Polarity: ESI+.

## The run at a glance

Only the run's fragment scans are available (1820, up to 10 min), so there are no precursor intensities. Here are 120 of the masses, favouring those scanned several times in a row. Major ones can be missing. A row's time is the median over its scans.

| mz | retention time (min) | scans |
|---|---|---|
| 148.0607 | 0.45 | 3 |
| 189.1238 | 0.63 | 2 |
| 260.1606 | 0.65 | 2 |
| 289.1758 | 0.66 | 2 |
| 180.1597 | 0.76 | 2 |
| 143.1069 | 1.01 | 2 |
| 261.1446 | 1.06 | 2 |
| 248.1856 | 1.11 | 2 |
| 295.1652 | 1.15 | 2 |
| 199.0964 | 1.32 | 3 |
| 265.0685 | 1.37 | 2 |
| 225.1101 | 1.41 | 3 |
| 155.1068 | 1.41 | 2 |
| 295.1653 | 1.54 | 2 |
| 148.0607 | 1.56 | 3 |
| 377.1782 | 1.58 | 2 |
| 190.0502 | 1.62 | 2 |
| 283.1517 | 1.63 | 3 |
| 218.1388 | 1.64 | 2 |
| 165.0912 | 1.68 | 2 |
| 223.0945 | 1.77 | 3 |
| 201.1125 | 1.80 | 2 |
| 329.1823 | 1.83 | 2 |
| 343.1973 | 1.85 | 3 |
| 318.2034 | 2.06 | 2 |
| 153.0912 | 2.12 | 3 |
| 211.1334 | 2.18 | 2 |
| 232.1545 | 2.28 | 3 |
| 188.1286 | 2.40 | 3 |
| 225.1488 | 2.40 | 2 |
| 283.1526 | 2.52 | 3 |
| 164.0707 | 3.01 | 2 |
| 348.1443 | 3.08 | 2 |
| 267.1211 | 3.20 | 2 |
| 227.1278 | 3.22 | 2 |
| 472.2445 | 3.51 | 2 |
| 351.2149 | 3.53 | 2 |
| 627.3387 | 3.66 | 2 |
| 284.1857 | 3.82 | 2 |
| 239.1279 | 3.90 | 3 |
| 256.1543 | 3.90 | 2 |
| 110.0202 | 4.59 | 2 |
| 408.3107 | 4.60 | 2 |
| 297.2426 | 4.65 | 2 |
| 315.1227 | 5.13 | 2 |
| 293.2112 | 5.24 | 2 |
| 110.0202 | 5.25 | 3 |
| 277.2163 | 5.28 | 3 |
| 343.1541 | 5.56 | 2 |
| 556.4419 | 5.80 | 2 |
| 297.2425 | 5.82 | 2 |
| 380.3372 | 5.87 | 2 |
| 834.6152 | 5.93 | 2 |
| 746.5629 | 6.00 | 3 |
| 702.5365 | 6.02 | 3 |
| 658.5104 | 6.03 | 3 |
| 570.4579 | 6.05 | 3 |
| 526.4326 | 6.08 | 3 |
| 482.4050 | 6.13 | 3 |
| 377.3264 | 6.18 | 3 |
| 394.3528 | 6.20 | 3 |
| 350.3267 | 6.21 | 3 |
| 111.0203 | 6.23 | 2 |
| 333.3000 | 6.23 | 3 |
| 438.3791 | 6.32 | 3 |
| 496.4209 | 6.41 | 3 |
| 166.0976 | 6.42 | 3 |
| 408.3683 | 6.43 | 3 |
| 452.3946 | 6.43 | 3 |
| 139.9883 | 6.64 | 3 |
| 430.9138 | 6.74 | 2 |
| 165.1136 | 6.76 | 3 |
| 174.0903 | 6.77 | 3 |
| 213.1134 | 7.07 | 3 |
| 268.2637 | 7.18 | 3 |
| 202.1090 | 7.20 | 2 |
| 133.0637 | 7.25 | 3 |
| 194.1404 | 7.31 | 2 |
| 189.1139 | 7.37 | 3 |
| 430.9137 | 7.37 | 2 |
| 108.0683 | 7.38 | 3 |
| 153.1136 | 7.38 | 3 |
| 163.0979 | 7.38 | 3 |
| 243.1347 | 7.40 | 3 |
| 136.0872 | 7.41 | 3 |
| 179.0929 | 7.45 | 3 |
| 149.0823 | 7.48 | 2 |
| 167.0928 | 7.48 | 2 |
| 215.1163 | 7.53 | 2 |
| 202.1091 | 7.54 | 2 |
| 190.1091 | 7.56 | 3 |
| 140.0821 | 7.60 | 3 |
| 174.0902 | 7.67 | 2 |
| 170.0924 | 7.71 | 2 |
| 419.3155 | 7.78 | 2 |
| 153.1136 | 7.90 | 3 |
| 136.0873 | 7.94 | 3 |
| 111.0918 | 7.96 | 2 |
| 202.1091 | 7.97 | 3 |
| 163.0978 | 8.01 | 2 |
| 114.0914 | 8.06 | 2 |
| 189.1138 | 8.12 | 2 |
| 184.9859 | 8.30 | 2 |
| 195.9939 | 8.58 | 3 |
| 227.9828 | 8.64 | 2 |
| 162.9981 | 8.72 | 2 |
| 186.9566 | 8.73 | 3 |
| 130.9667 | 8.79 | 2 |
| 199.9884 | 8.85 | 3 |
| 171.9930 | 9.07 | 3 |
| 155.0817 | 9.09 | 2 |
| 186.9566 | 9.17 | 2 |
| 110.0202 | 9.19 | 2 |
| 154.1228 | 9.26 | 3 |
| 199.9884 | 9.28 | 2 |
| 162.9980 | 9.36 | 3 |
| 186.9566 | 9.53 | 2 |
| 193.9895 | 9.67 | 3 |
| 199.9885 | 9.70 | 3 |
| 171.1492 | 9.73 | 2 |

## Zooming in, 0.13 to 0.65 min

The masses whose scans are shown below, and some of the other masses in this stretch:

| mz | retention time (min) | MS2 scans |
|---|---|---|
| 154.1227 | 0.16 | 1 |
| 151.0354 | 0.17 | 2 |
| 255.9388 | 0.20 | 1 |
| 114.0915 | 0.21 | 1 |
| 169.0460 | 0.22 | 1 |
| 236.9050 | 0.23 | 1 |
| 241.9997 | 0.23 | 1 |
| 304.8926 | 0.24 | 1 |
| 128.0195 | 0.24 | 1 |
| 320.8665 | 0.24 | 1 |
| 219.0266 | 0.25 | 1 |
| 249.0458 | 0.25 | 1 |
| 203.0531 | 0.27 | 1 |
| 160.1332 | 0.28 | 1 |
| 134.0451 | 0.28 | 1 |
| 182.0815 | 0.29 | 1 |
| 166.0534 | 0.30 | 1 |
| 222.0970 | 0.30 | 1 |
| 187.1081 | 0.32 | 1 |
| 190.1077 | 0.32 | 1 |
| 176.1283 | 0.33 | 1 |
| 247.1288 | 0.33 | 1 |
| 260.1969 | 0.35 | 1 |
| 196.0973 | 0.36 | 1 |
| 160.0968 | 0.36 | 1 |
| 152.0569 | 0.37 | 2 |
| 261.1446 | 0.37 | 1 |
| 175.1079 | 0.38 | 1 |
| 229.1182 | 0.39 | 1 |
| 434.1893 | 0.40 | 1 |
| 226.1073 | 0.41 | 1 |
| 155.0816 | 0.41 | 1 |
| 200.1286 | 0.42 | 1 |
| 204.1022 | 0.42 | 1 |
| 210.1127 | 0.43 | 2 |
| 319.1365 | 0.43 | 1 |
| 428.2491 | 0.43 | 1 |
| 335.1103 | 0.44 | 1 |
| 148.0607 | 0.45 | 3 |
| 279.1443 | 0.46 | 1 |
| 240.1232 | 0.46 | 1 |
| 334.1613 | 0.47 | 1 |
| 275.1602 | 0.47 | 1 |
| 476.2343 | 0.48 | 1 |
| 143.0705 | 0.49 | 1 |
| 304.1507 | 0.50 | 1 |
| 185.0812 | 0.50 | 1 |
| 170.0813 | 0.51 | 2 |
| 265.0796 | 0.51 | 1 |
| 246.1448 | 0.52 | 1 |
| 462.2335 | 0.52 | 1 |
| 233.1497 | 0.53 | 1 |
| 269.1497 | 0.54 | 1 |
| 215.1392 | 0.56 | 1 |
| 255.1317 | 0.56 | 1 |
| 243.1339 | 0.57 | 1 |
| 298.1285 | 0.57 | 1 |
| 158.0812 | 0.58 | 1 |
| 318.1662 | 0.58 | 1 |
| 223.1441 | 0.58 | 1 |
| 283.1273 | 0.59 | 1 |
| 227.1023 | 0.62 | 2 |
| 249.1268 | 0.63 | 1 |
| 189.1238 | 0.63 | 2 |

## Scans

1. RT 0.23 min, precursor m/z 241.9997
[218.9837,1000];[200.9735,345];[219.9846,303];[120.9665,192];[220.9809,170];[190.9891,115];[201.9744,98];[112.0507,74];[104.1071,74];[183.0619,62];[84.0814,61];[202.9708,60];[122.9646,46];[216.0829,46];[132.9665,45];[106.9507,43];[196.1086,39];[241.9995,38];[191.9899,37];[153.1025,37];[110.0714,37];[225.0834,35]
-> Reads as inorganic or metal-containing ion.

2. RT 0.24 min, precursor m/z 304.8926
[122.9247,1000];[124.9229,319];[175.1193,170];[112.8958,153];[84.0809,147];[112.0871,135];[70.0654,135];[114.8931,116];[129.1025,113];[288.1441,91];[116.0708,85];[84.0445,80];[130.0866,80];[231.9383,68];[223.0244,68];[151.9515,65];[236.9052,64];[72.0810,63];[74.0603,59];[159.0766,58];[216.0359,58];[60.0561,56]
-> Reads as inorganic or metal-containing ion. A better scan would help confirm this.

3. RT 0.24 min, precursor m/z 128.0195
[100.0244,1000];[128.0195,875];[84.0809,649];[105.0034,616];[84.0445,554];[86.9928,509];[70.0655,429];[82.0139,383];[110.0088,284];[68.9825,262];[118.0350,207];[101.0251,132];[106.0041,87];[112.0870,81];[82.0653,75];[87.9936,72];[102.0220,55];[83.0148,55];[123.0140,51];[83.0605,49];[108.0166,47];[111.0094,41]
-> Likely magnesium adduct ion: MgC3H6NO3+.

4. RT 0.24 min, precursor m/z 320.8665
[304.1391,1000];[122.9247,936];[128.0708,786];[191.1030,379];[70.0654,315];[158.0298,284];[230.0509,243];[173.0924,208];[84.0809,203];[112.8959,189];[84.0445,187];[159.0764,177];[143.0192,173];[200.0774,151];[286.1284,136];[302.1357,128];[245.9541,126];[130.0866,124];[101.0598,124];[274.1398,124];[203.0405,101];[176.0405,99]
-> Small ions: 101.0598 C5H9O2+, 84.0809 C5H10N+, 84.0445 C4H6NO+, 70.0654 C4H8N+. Possible markers: 84.0809 (lysine or pipecolate immonium), 84.0445 (glutamate or glutamine fragment), 70.0654 (proline immonium). Formula: undetermined. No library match.

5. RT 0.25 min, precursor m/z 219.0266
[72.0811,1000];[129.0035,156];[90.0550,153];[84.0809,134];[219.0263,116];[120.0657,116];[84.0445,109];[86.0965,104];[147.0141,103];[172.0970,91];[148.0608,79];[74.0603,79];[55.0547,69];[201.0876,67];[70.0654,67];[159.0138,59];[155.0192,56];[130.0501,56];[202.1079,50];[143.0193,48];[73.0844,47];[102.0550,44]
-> Small ions: 130.0501 C5H8NO3+, 90.0550 C3H8NO2+, 84.0445 C4H6NO+, 74.0603 C3H8NO+, 70.0654 C4H8N+. Formula: undetermined. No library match.

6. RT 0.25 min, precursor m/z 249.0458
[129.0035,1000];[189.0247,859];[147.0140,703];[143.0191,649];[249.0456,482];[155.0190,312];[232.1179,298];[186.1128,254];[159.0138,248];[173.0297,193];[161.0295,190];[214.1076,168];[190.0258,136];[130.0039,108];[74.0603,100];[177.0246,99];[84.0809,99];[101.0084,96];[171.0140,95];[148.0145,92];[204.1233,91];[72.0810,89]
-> Mass differences fit C2H4O2 to 189.0247. Formula: undetermined. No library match.

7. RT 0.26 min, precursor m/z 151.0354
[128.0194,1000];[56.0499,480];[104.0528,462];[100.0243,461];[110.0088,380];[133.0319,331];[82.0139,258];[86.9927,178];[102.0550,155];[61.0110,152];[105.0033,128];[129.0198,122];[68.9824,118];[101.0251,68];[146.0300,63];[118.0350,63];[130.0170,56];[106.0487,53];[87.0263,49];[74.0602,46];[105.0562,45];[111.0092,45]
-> Likely magnesium adduct ion: MgC5H7N2O2+. A better scan would help confirm this.

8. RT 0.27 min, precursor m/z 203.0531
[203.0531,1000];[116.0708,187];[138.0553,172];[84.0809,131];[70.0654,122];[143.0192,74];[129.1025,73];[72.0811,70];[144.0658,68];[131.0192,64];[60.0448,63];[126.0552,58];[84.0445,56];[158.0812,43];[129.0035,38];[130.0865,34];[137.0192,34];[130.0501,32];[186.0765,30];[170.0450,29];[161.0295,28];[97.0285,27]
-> Small ions: 138.0553 C7H8NO2+, 130.0501 C5H8NO3+, 126.0552 C6H8NO2+, 84.0445 C4H6NO+, 60.0448 C2H6NO+. Possible markers: 84.0445 (glutamate or glutamine fragment). Formula: undetermined. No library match.

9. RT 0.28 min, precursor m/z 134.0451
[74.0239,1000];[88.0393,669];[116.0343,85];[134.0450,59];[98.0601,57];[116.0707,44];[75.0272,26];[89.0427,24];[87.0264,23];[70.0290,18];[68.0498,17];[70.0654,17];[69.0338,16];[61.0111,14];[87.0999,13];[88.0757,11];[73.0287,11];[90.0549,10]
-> Best structure, with high confidence: Aspartic acid, NC(CC(=O)O)C(=O)O (C4H7NO4, [M+H]+).
Chance of each structure for C4H7NO4 [M+H]+: Aspartic acid, NC(CC(=O)O)C(=O)O: 96% | not listed: 4%
Peak assignments: m/z 74.0239 C2H4NO2+ (loss of C2H4O2) | m/z 88.0393 C3H6NO2+ (loss of CH2O2) | m/z 116.0343 C4H6NO3+ (loss of H2O) | m/z 134.0450 C4H8NO4+ precursor

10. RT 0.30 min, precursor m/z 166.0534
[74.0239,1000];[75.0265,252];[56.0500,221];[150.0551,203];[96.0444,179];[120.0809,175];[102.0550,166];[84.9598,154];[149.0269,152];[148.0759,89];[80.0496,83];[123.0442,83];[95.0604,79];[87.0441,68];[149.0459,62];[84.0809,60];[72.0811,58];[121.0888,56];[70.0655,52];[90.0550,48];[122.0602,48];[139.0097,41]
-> Tentative: Methionine sulfoxide (C5H11NO3S, [M+H]+), CS(=O)CCC(N)C(=O)O, or a close isomer.
Peak assignments: m/z 56.0500 C3H6N+ (loss of C2H6O3S) | m/z 74.0239 C2H4NO2+ (loss of C3H8OS) | m/z 102.0550 C4H8NO2+ (loss of CH4OS) | m/z 149.0269 C5H9O3S+ (loss of NH3)

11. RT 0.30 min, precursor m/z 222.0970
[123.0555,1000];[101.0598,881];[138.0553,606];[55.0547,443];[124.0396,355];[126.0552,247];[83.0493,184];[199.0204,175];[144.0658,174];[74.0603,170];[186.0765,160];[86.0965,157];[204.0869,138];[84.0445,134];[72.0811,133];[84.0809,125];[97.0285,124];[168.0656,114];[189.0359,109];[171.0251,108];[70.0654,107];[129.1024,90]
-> Likely formula C8H15NO6 ([M+H]+, ion C8H16NO6+).
Chance of each structure for C8H15NO6 [M+H]+: N-acetylglucosamine, CC(=O)NC1C(O)OC(CO)C(O)C1O: 14% | N-Acetyl-D-Mannosamine, CC(=O)NC(C=O)C(O)C(O)C(O)CO: 10% | CN(C=O)C1C(O)OC(CO)C(O)C1O: 4% | not listed: 72%
Peak assignments: m/z 55.0547 C4H7+ (loss of C4H9NO6) | m/z 70.0654 C4H8N+ (loss of C4H8O6) | m/z 72.0811 C4H10N+ (loss of C4H6O6) | m/z 74.0603 C3H8NO+ (loss of C5H8O5) | m/z 83.0493 C5H7O+ (loss of C3H9NO5) | m/z 84.0445 C4H6NO+ (loss of C4H10O5) | m/z 84.0809 C5H10N+ (loss of C3H6O6) | m/z 86.0965 C5H12N+ (loss of C3H4O6) | m/z 97.0285 C5H5O2+ | m/z 101.0598 C5H9O2+ (loss of C3H7NO4) | m/z 124.0396 C6H6NO2+ | m/z 126.0552 C6H8NO2+ | m/z 138.0553 C7H8NO2+ | m/z 144.0658 C6H10NO3+ (loss of C2H6O3) | m/z 168.0656 C8H10NO3+ (loss of 3 H2O) | m/z 186.0765 C8H12NO4+ (loss of 2 H2O) | m/z 204.0869 C8H14NO5+ (loss of H2O)

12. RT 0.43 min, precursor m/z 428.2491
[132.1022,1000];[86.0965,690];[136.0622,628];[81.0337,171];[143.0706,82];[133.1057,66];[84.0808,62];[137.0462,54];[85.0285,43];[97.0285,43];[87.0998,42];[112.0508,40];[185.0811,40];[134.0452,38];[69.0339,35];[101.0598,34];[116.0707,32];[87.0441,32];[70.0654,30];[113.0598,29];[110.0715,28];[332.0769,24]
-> Small ions: 143.0706 C7H11O3+, 137.0462 C5H5N4O+, 136.0622 C5H6N5+, 132.1022 C6H14NO2+, 86.0965 C5H12N+, 84.0808 C5H10N+, 81.0337 C5H5O+. Possible markers: 136.0622 (protonated adenine), 86.0965 (leucine or isoleucine immonium). Formula: undetermined. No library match.

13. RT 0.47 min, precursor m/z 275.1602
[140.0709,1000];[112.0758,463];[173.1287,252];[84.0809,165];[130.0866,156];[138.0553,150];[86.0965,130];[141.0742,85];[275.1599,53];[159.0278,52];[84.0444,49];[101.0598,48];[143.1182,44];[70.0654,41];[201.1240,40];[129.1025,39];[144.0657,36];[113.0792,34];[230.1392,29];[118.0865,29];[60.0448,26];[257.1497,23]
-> Likely formula C12H22N2O5 ([M+H]+, ion C12H23N2O5+).
Peak assignments: m/z 70.0654 C4H8N+ | m/z 84.0444 C4H6NO+ (loss of C8H17NO4) | m/z 84.0809 C5H10N+ (loss of C7H13NO5) | m/z 86.0965 C5H12N+ (loss of C7H11NO5) | m/z 101.0598 C5H9O2+ (loss of C7H14N2O3) | m/z 112.0758 C6H10NO+ (loss of C6H13NO4) | m/z 130.0866 C6H12NO2+ (loss of C6H11NO3) | m/z 138.0553 C7H8NO2+ | m/z 140.0709 C7H10NO2+ (loss of C5H13NO3) | m/z 143.1182 C7H15N2O+ (loss of C5H8O4) | m/z 173.1287 C8H17N2O2+ (loss of C4H6O3) | m/z 275.1599 C12H23N2O5+ precursor

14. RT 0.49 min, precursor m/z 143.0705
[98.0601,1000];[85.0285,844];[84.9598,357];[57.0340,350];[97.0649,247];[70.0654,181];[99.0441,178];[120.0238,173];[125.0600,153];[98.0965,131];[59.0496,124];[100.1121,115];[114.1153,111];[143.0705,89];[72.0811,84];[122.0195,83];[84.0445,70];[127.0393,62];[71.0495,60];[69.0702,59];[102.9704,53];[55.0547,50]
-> Mass differences fit H2O to 125.0600, CH2O2 to 97.0649. Small ions: 127.0393 C6H7O3+, 125.0600 C7H9O2+, 99.0441 C5H7O2+, 98.0601 C5H8NO+, 97.0649 C6H9O+, 85.0285 C4H5O2+, 84.0445 C4H6NO+, 71.0495 C4H7O+, 70.0654 C4H8N+, 69.0702 C5H9+, 59.0496 C3H7O+, 57.0340 C3H5O+, 55.0547 C4H7+. Possible markers: 70.0654 (proline immonium). Formula: undetermined. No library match.

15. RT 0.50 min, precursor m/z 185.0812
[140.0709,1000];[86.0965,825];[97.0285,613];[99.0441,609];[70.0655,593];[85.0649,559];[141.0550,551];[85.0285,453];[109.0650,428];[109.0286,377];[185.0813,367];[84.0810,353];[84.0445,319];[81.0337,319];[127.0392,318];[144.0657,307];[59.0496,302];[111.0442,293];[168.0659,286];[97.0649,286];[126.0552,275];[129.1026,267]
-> Small ions: 144.0657 C6H10NO3+, 141.0550 C7H9O3+, 140.0709 C7H10NO2+, 127.0392 C6H7O3+, 126.0552 C6H8NO2+, 111.0442 C6H7O2+, 109.0650 C7H9O+, 109.0286 C6H5O2+, 99.0441 C5H7O2+, 97.0649 C6H9O+, 97.0285 C5H5O2+, 85.0649 C5H9O+, 85.0285 C4H5O2+, 81.0337 C5H5O+, 59.0496 C3H7O+. Formula: undetermined. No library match.

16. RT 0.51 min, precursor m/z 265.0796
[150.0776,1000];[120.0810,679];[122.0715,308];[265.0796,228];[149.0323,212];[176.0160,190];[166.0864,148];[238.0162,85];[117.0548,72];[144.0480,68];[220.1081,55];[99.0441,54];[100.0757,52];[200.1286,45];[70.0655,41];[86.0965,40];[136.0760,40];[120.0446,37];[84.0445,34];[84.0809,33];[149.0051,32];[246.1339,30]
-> The ion is C10H14N2NaO5+.

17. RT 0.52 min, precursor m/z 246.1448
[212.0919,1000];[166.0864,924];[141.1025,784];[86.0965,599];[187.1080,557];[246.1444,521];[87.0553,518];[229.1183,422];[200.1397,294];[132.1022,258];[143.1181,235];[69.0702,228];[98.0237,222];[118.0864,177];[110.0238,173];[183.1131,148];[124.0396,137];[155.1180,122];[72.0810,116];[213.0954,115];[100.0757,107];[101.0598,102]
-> Likely formula C10H19N3O4 ([M+H]+, ion C10H20N3O4+). Class: Carboxylic acids and derivatives.
Chance of each structure for C10H19N3O4 [M+H]+: Asparaginyl-Isoleucine, CCC(C)C(NC(=O)C(N)CC(N)=O)C(=O)O: 18% | Asn-Leu, CC(C)CC(NC(=O)C(N)CC(N)=O)C(=O)O: 4% | not listed: 78%
Peak assignments: m/z 69.0702 C5H9+ (loss of C5H11N3O4) | m/z 72.0810 C4H10N+ (loss of C6H10N2O4) | m/z 86.0965 C5H12N+ (loss of C5H8N2O4) | m/z 87.0553 C3H7N2O+ (loss of C7H13NO3) | m/z 98.0237 C4H4NO2+ (loss of C6H16N2O2) | m/z 100.0757 C5H10NO+ (loss of C5H10N2O3) | m/z 101.0598 C5H9O2+ (loss of C5H11N3O2) | m/z 110.0238 C5H4NO2+ | m/z 118.0864 C5H12NO2+ (loss of C5H8N2O2) | m/z 124.0396 C6H6NO2+ | m/z 132.1022 C6H14NO2+ (loss of C4H6N2O2) | m/z 141.1025 C7H13N2O+ (loss of C3H7NO3) | m/z 143.1181 C7H15N2O+ (loss of C3H5NO3) | m/z 155.1180 C8H15N2O+ (loss of C2H5NO3) | m/z 166.0864 C9H12NO2+ | m/z 183.1131 C9H15N2O2+ (loss of CH5NO2) | m/z 187.1080 C8H15N2O3+ (loss of C2H5NO) | m/z 200.1397 C9H18N3O2+ (loss of CH2O2) | m/z 229.1183 C10H17N2O4+ (loss of NH3) | m/z 246.1444 C10H20N3O4+ precursor

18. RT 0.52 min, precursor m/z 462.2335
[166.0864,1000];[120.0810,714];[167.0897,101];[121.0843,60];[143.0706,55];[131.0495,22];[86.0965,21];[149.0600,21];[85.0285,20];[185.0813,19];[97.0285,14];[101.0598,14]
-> Candidate ion formulas, none certain: C21H36NO10+, score 0.90. The first would be C21H32O10 as [M+NH4]+. If C21H36NO10+: assigned product ions: 166.0864 C9H12NO2+, 143.0706 C7H11O3+. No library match.

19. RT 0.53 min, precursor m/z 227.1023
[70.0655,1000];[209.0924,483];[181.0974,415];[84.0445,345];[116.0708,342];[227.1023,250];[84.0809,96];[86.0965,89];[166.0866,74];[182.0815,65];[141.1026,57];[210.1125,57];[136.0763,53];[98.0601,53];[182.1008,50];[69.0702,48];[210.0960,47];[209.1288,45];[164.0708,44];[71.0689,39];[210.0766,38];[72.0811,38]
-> [M+H]+ of C10H14N2O4; probably Cyclo(Pro-Glu), O=C(O)CCC1NC(=O)C2CCCN2C1=O or a near isomer. Class: Carboxylic acids and derivatives.
Peak assignments: m/z 69.0702 C5H9+ (loss of C5H6N2O4) | m/z 70.0655 C4H8N+ (loss of C6H7NO4) | m/z 84.0445 C4H6NO+ (loss of C6H9NO3) | m/z 84.0809 C5H10N+ (loss of C5H5NO4) | m/z 86.0965 C5H12N+ (loss of C5H3NO4) | m/z 98.0601 C5H8NO+ (loss of C5H7NO3) | m/z 116.0708 C5H10NO2+ (loss of C5H5NO2) | m/z 136.0763 C8H10NO+ (loss of C2H5NO3) | m/z 141.1026 C7H13N2O+ (loss of C3H2O3) | m/z 164.0708 C9H10NO2+ (loss of CH5NO2) | m/z 166.0866 C9H12NO2+ (loss of CH3NO2) | m/z 181.0974 C9H13N2O2+ (loss of CH2O2) | m/z 182.0815 C9H12NO3+ (loss of CH3NO) | m/z 209.0924 C10H13N2O3+ (loss of H2O) | m/z 227.1023 C10H15N2O4+ precursor

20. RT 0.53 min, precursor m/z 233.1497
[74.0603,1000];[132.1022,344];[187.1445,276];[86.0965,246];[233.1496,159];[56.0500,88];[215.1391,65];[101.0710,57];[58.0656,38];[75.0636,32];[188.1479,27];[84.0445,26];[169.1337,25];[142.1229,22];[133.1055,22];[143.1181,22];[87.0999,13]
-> Likely formula C10H20N2O4 ([M+H]+, ion C10H21N2O4+).
Peak assignments: m/z 56.0500 C3H6N+ (loss of C7H15NO4) | m/z 74.0603 C3H8NO+ (loss of C7H13NO3) | m/z 86.0965 C5H12N+ (loss of C5H9NO4) | m/z 101.0710 C4H9N2O+ (loss of C6H12O3) | m/z 132.1022 C6H14NO2+ (loss of C4H7NO2) | m/z 187.1445 C9H19N2O2+ (loss of CH2O2) | m/z 215.1391 C10H19N2O3+ (loss of H2O) | m/z 233.1496 C10H21N2O4+ precursor

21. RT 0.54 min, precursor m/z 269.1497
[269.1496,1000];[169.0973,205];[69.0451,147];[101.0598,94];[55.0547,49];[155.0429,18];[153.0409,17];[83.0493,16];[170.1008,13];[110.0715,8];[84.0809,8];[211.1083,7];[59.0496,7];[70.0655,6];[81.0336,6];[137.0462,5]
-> Ion formula probably C13H21N2O4+.
Chance of each structure for C13H21N2O4 [M]+: O=C(O)CCCCn1cc[n+](CCCCC(=O)O)c1 (in silico): 17% | not listed: 83%
Peak assignments: m/z 55.0547 C4H7+ | m/z 69.0451 C3H5N2+ | m/z 83.0493 C5H7O+ (loss of C8H14N2O3) | m/z 101.0598 C5H9O2+ (loss of C8H12N2O2) | m/z 169.0973 C8H13N2O2+ (loss of C5H8O2) | m/z 269.1496 C13H21N2O4+ precursor

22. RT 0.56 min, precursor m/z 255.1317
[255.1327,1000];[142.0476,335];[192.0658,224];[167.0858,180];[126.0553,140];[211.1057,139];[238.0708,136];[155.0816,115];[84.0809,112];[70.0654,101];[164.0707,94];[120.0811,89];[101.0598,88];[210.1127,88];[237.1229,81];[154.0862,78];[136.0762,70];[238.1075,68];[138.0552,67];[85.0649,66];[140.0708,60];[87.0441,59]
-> Comes out with scan 20, and the two masses fit one molecule, C10H20N2O4, as [M+H]+ there and [M+Na]+ here. The ion is then C10H20N2NaO4+.
Peak assignments: m/z 70.0654 C4H8N+ (loss of C6H12NNaO4) | m/z 84.0809 C5H10N+ (loss of C5H10NNaO4) | m/z 85.0649 C5H9O+ (loss of C5H11N2NaO3) | m/z 87.0441 C4H7O2+ (loss of C6H13N2NaO2) | m/z 101.0598 C5H9O2+ (loss of C5H11N2NaO2) | m/z 120.0811 C8H10N+ | m/z 126.0553 C6H8NO2+ | m/z 136.0762 C8H10NO+ | m/z 138.0552 C7H8NO2+ | m/z 140.0708 C7H10NO2+ | m/z 142.0476 C4H9NNaO3+ (loss of C6H11NO) | m/z 154.0862 C8H12NO2+ | m/z 155.0816 C7H11N2O2+ | m/z 164.0707 C9H10NO2+ | m/z 211.1057 C8H16N2NaO3+ (loss of C2H4O) | m/z 255.1327 C10H20N2NaO4+ precursor

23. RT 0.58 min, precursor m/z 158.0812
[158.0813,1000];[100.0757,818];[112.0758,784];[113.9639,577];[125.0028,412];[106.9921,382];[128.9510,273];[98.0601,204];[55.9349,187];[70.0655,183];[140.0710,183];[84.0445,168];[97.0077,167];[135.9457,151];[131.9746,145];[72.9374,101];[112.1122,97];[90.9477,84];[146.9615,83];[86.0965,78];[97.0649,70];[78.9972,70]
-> Likely formula C7H11NO3 ([M+H]+, ion C7H12NO3+).

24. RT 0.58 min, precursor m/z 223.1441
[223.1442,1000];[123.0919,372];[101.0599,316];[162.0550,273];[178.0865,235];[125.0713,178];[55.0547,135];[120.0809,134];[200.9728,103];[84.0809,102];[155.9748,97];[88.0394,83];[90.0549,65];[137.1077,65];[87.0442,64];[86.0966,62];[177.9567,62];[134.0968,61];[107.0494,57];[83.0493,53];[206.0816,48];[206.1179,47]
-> Ion formula probably C12H19N2O2+.
Peak assignments: m/z 55.0547 C4H7+ (loss of C8H12N2O2) | m/z 83.0493 C5H7O+ (loss of C7H12N2O) | m/z 84.0809 C5H10N+ (loss of C7H9NO2) | m/z 86.0966 C5H12N+ (loss of C7H7NO2) | m/z 87.0442 C4H7O2+ (loss of C8H12N2) | m/z 88.0394 C3H6NO2+ (loss of C9H13N) | m/z 90.0549 C3H8NO2+ (loss of C9H11N) | m/z 101.0599 C5H9O2+ (loss of C7H10N2) | m/z 107.0494 C7H7O+ (loss of C5H12N2O) | m/z 120.0809 C8H10N+ (loss of C4H9NO2) | m/z 123.0919 C7H11N2+ (loss of C5H8O2) | m/z 125.0713 C6H9N2O+ (loss of C6H10O) | m/z 134.0968 C9H12N+ (loss of C3H7NO2) | m/z 137.1077 C8H13N2+ (loss of C4H6O2) | m/z 178.0865 C10H12NO2+ (loss of C2H7N) | m/z 206.1179 C12H16NO2+ (loss of NH3) | m/z 223.1442 C12H19N2O2+ precursor

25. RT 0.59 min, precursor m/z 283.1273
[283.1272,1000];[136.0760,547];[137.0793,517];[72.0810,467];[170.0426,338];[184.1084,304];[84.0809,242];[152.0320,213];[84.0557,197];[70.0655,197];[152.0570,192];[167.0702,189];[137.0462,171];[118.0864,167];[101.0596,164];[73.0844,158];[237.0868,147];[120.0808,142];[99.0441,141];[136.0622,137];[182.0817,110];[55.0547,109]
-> Likely formula C11H20N2O5 ([M+Na]+, ion C11H20N2NaO5+). Another ion of the same compound would help confirm this.
Peak assignments: m/z 55.0547 C4H7+ | m/z 70.0655 C4H8N+ | m/z 72.0810 C4H10N+ | m/z 84.0809 C5H10N+ (loss of C6H10NNaO5) | m/z 99.0441 C5H7O2+ (loss of C6H13N2NaO3) | m/z 101.0596 C5H9O2+ (loss of C6H11N2NaO3) | m/z 118.0864 C5H12NO2+ (loss of C6H8NNaO3) | m/z 120.0808 C8H10N+ | m/z 136.0760 C8H10NO+ | m/z 152.0320 C5H7NNaO3+ (loss of C6H13NO2) | m/z 167.0702 C9H11O3+ | m/z 170.0426 C5H9NNaO4+ (loss of C6H11NO) | m/z 182.0817 C9H12NO3+ | m/z 283.1272 C11H20N2NaO5+ precursor

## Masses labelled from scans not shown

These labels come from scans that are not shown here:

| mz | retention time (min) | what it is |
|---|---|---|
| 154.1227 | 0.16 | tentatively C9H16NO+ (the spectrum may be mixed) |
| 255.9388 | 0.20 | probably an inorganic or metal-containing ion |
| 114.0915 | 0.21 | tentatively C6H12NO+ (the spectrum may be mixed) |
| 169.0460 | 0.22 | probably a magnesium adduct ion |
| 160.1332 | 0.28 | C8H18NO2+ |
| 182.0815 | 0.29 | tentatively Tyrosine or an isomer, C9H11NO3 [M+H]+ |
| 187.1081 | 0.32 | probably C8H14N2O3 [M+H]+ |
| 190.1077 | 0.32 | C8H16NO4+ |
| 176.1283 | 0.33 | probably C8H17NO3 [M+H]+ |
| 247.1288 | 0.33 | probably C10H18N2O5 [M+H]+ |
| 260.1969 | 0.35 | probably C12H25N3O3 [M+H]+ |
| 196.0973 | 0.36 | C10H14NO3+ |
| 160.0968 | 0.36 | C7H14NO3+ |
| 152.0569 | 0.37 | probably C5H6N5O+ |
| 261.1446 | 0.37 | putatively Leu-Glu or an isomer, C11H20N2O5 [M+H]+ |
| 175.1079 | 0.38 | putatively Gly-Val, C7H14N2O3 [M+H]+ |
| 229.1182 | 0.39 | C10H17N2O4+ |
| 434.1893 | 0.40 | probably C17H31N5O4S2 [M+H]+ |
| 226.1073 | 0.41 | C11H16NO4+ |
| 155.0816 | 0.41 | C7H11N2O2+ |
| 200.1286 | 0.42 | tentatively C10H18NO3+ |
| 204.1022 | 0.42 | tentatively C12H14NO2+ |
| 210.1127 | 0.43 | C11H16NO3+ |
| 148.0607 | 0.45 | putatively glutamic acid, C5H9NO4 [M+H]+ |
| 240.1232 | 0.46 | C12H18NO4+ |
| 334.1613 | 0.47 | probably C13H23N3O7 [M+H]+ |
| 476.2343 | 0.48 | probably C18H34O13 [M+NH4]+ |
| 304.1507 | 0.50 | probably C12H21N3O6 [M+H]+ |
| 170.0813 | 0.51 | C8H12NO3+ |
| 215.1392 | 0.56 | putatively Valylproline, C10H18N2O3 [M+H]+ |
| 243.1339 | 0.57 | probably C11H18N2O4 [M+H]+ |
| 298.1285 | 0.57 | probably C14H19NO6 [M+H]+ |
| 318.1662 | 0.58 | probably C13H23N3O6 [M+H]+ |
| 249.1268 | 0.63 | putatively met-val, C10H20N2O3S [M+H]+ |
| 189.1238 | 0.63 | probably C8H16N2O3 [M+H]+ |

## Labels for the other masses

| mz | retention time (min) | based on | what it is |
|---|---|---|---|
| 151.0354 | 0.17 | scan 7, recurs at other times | probably a magnesium adduct ion (perhaps background, or a peak's tail) |
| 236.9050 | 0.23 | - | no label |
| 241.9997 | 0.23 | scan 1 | probably an inorganic or metal-containing ion |
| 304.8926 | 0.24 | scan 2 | probably an inorganic or metal-containing ion |
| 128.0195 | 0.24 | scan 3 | probably a magnesium adduct ion |
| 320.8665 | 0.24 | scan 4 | no label |
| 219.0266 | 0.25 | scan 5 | no label |
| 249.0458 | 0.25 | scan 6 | no label |
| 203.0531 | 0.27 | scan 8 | no label |
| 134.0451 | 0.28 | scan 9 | Aspartic acid, C4H7NO4 [M+H]+ |
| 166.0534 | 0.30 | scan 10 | tentatively Methionine sulfoxide or an isomer, C5H11NO3S [M+H]+ |
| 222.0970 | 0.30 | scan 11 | probably C8H15NO6 [M+H]+ |
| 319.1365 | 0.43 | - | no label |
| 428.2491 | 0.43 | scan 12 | no label |
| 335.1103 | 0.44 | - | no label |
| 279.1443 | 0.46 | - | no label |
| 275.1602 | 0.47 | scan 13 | probably C12H22N2O5 [M+H]+ |
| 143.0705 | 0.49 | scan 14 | no label |
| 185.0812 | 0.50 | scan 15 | no label |
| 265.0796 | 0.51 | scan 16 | probably C10H14N2NaO5+ |
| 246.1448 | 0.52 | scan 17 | probably C10H19N3O4 [M+H]+ |
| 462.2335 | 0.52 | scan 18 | no label |
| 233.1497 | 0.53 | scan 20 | probably C10H20N2O4 [M+H]+ |
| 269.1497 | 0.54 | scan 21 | tentatively C13H21N2O4+ |
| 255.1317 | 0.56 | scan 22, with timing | probably [M+Na]+ of the molecule that gives 233.1497 (C10H20N2O4) |
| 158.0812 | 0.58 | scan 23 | probably C7H11NO3 [M+H]+ |
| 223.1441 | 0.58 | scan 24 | tentatively C12H19N2O2+ |
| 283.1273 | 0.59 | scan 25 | probably C11H20N2O5 [M+Na]+ |
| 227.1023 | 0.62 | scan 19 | likely Cyclo(Pro-Glu) or an isomer, C10H14N2O4 [M+H]+ |

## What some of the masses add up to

- At 0.53 min, 2 masses probably come from one molecule, C10H20N2O4: 233.1497 [M+H]+ and 255.1317 [M+Na]+.